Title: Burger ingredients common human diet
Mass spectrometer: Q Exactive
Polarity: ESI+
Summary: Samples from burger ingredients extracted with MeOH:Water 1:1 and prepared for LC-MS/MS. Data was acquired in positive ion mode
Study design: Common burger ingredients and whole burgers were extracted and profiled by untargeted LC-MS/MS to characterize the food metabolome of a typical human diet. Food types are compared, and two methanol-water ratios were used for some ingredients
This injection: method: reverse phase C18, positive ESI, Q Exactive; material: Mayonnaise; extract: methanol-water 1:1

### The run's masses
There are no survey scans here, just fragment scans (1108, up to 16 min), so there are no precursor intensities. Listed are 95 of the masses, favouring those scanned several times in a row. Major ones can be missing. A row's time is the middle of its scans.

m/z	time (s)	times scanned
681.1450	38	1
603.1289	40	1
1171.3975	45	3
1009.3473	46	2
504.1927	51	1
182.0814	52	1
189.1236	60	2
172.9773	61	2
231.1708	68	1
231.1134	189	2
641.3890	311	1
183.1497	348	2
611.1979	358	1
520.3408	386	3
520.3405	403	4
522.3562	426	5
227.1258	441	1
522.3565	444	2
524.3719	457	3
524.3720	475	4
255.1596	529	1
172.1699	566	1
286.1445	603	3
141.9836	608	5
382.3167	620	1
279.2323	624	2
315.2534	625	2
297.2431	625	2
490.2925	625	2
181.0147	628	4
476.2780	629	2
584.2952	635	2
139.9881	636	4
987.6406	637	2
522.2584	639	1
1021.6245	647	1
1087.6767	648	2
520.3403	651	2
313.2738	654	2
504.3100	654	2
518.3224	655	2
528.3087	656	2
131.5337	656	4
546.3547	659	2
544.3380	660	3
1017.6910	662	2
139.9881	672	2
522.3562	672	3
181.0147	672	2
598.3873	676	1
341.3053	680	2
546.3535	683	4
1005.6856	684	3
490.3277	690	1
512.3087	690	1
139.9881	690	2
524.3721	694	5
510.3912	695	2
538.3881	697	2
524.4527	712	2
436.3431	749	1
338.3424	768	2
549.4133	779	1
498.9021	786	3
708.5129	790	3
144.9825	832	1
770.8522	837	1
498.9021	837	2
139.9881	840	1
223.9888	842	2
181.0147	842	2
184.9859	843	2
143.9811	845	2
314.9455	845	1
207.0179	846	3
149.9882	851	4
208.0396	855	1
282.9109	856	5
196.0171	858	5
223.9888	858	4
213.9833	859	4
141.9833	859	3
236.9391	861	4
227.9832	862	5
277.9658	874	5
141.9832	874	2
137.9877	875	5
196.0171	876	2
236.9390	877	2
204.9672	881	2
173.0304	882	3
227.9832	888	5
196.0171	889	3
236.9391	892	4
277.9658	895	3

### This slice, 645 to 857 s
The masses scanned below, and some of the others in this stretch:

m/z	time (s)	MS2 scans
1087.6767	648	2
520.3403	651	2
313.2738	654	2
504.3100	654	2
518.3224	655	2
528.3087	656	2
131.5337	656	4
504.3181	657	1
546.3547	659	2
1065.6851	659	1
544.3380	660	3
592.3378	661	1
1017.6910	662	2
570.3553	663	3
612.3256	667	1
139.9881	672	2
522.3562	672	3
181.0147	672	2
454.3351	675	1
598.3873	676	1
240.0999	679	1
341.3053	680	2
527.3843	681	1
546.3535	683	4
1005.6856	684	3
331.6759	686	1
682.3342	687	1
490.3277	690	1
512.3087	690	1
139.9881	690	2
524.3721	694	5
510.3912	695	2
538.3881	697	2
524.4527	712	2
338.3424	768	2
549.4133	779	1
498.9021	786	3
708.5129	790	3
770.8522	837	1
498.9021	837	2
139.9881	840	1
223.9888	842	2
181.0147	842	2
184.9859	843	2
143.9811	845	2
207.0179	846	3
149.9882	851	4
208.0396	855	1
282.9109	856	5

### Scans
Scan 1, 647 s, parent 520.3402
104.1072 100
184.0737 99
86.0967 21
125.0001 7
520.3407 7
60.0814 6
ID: Fragments are those of a lysophosphatidylcholine. Mass fits LPC 18:2, C26H50NO7P, as [M+H]+.
Peaks: m/z 60.0814 C3H10N+ | m/z 86.0967 C5H12N+ | m/z 104.1072 C5H14NO+ | m/z 125.0001 C2H6O4P+ | m/z 184.0737 C5H15NO4P+ | m/z 520.3407 precursor

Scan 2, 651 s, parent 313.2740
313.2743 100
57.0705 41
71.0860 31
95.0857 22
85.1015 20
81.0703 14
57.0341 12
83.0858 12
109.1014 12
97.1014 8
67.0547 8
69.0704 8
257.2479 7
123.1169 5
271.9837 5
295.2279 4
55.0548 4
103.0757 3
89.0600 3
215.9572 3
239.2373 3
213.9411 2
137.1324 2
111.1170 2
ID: Composition C19H37O3+; not identified further. Likely class: Glycerolipids. May be an in-source fragment.
Peaks: m/z 55.0548 C4H7+ | m/z 57.0341 C3H5O+ | m/z 57.0705 C4H9+ | m/z 67.0547 C5H7+ | m/z 69.0704 C5H9+ | m/z 71.0860 C5H11+ | m/z 81.0703 C6H9+ | m/z 83.0858 C6H11+ | m/z 85.1015 C6H13+ | m/z 95.0857 C7H11+ | m/z 97.1014 C7H13+ | m/z 103.0757 C5H11O2+ | m/z 109.1014 C8H13+ | m/z 111.1170 C8H15+ | m/z 123.1169 C9H15+ | m/z 137.1324 C10H17+ | m/z 239.2373 C16H31O+ | m/z 257.2479 C16H33O2+ | m/z 313.2743 precursor

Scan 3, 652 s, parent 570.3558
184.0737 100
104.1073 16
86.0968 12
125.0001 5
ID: Level 3: LPC 22:5 | C30H52NO7P | [M+H]+.
Peaks: m/z 86.0968 C5H12N+ | m/z 104.1073 C5H14NO+ | m/z 125.0001 C2H6O4P+ | m/z 184.0737 C5H15NO4P+

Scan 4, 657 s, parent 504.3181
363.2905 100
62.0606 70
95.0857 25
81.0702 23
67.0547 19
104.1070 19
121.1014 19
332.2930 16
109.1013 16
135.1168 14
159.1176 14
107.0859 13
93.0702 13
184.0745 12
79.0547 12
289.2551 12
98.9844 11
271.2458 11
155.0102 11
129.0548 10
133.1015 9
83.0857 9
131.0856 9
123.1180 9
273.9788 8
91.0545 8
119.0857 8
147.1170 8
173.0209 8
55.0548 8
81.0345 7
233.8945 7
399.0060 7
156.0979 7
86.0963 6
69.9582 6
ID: Not annotated.

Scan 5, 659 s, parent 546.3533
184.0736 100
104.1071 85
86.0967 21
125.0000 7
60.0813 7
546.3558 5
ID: A weak lead: LPC 20:3, C28H52NO7P, [M+H]+.
Peaks: m/z 60.0813 C3H10N+ | m/z 86.0967 C5H12N+ | m/z 104.1071 C5H14NO+ | m/z 125.0000 C2H6O4P+ | m/z 184.0736 C5H15NO4P+ | m/z 546.3558 precursor

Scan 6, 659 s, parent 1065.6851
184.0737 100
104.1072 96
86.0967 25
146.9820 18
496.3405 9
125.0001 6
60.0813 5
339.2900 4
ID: Likely the lipid LPC 18:1 (C26H52NO7P, [2M+Na]+). Another ion of the same compound would help confirm this.
Peaks: m/z 60.0813 C3H10N+ | m/z 86.0967 C5H12N+ | m/z 104.1072 C5H14NO+ | m/z 146.9820 C2H5NaO4P+

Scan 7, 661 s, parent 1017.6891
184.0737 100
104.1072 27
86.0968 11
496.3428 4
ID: Unknown.

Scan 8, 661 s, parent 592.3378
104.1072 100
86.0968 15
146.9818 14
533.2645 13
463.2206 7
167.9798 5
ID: Comes out with scan 3, and together they fit one molecule, C30H52NO7P, as [M+H]+ there and [M+Na]+ here. A weak lead: LPC 22:5, C30H52NO7P, [M+Na]+.
Peaks: m/z 86.0968 C5H12N+ | m/z 104.1072 C5H14NO+ | m/z 146.9818 C2H5NaO4P+ | m/z 533.2645 C27H43NaO7P+

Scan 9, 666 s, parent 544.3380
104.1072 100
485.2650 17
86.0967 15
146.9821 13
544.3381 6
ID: Appears at about the same time as scan 6, and together they fit one molecule, C26H52NO7P, as [2M+Na]+ there and [M+Na]+ here. [M+Na]+ of LPC 18:1, C26H52NO7P; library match, given at the level the spectrum supports. (lysophosphatidylcholine).
Peaks: m/z 86.0967 C5H12N+ | m/z 104.1072 C5H14NO+ | m/z 146.9821 C2H5NaO4P+ | m/z 485.2650 C23H43NaO7P+ | m/z 544.3381 precursor

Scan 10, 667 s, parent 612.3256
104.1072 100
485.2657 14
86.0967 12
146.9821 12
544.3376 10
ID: No annotation.

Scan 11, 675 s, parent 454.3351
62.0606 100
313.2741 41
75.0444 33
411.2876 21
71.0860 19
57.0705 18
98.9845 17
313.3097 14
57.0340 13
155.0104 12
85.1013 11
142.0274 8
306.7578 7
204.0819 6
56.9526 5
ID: Candidate ion formulas, none certain: C26H48NO3S+, score 0.29.

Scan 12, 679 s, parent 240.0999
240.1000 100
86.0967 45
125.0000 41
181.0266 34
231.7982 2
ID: [M]+ of C8H19NO5P; a weak lead is C[N+](C)(C)CCOP(=O)(O)OCCC=O or something close to it. Likely class: Organic phosphoric acids and derivatives.
Peaks: m/z 86.0967 C5H12N+ | m/z 125.0000 C2H6O4P+ | m/z 181.0266 C5H10O5P+ | m/z 240.1000 precursor

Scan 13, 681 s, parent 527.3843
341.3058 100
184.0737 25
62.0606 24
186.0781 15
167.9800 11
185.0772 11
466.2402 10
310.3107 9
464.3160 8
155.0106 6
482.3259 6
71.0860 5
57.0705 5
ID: Unassigned.

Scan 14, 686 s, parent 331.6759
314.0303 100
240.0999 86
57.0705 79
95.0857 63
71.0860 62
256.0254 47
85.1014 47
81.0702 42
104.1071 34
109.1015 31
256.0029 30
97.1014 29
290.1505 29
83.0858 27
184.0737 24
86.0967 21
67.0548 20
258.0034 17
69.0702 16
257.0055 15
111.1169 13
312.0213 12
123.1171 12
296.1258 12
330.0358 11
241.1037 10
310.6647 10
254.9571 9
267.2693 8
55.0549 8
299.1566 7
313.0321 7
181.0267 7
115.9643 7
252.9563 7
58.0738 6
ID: No confident match or formula.

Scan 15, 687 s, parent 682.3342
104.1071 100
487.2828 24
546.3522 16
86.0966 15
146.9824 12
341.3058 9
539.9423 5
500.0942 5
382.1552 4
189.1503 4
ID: Candidate ion formulas, none certain: C32H54NNaO11P+, score 0.20.

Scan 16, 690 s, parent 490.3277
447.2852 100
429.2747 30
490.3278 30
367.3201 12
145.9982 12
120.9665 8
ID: Likely the lipid LPE O-18:0 (C23H50NO6P, [M+Na]+).
Peaks: m/z 145.9982 C2H6NNaO3P+ | m/z 367.3201 C21H44NaO3+ | m/z 429.2747 C21H43NaO5P+ | m/z 447.2852 C21H45NaO6P+ | m/z 490.3278 precursor

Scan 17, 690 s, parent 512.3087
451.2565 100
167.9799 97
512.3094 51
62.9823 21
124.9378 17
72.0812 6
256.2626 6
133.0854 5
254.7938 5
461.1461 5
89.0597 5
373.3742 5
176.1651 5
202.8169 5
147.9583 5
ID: Elutes with scan 16, and the two masses fit one molecule, C23H50NO6P, as [M+Na]+ there and [M+2Na-H]+ here. From this scan alone: Unassigned.

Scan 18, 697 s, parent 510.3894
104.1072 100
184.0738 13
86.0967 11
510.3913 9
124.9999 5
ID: Likely the lipid LPC O-18:0 (C26H56NO6P, [M+H]+).
Peaks: m/z 86.0967 C5H12N+ | m/z 104.1072 C5H14NO+ | m/z 124.9999 C2H6O4P+ | m/z 184.0738 C5H15NO4P+ | m/z 510.3913 precursor

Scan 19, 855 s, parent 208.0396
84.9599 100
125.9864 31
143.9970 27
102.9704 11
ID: Reads as calcium adduct ion (CaC7H10N3O2+).

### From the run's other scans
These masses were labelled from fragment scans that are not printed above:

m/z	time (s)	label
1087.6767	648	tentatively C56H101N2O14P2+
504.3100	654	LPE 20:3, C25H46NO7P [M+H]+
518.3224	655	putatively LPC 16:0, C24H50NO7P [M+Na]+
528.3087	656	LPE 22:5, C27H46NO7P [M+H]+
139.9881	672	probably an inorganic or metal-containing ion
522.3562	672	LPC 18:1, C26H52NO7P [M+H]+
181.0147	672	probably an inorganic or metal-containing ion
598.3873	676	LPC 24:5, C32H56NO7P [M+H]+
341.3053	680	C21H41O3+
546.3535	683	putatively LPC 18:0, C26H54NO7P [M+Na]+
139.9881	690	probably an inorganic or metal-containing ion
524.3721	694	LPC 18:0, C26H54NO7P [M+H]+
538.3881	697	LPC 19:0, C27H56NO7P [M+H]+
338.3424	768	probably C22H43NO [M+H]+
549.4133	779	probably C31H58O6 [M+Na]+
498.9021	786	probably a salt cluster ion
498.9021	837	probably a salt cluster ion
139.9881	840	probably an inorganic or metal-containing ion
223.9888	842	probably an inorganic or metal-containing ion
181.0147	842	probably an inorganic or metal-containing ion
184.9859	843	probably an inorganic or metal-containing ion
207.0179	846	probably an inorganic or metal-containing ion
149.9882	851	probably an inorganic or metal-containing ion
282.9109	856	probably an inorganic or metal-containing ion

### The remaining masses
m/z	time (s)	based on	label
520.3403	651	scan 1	LPC 18:2, C26H50NO7P [M+H]+
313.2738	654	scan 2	C19H37O3+
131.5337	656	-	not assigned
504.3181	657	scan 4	not assigned
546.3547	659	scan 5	tentatively LPC 20:3, C28H52NO7P [M+H]+
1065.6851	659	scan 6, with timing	probably [2M+Na]+ of the molecule that gives 544.3380 (putatively LPC 18:1)
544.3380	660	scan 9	putatively LPC 18:1, C26H52NO7P [M+Na]+
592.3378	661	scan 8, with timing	probably [M+Na]+ of the molecule that gives 570.3553 (LPC 22:5)
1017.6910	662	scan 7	not assigned
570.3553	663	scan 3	LPC 22:5, C30H52NO7P [M+H]+
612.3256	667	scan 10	not assigned
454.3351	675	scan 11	not assigned
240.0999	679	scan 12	tentatively C[N+](C)(C)CCOP(=O)(O)OCCC=O or an isomer, C8H19NO5P [M]+
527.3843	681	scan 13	not assigned
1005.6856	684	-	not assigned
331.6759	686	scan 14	not assigned
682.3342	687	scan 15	not assigned
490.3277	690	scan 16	likely LPE O-18:0, C23H50NO6P [M+Na]+
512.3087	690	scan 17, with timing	probably [M+2Na-H]+ of the molecule that gives 490.3277 (likely LPE O-18:0)
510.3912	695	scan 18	likely LPC O-18:0, C26H56NO6P [M+H]+
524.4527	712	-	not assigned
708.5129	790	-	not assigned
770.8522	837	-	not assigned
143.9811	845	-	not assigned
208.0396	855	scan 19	probably a calcium adduct ion

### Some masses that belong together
- At 660 s, 2 masses probably come from one molecule, putatively LPC 18:1 (C26H52NO7P): 544.3380 [M+Na]+ and 1065.6851 [2M+Na]+.
- At 663 s, 2 masses probably come from one molecule, LPC 22:5 (C30H52NO7P): 570.3553 [M+H]+ and 592.3378 [M+Na]+.
- At 690 s, 2 masses probably come from one molecule, likely LPE O-18:0 (C23H50NO6P): 490.3277 [M+Na]+ and 512.3087 [M+2Na-H]+.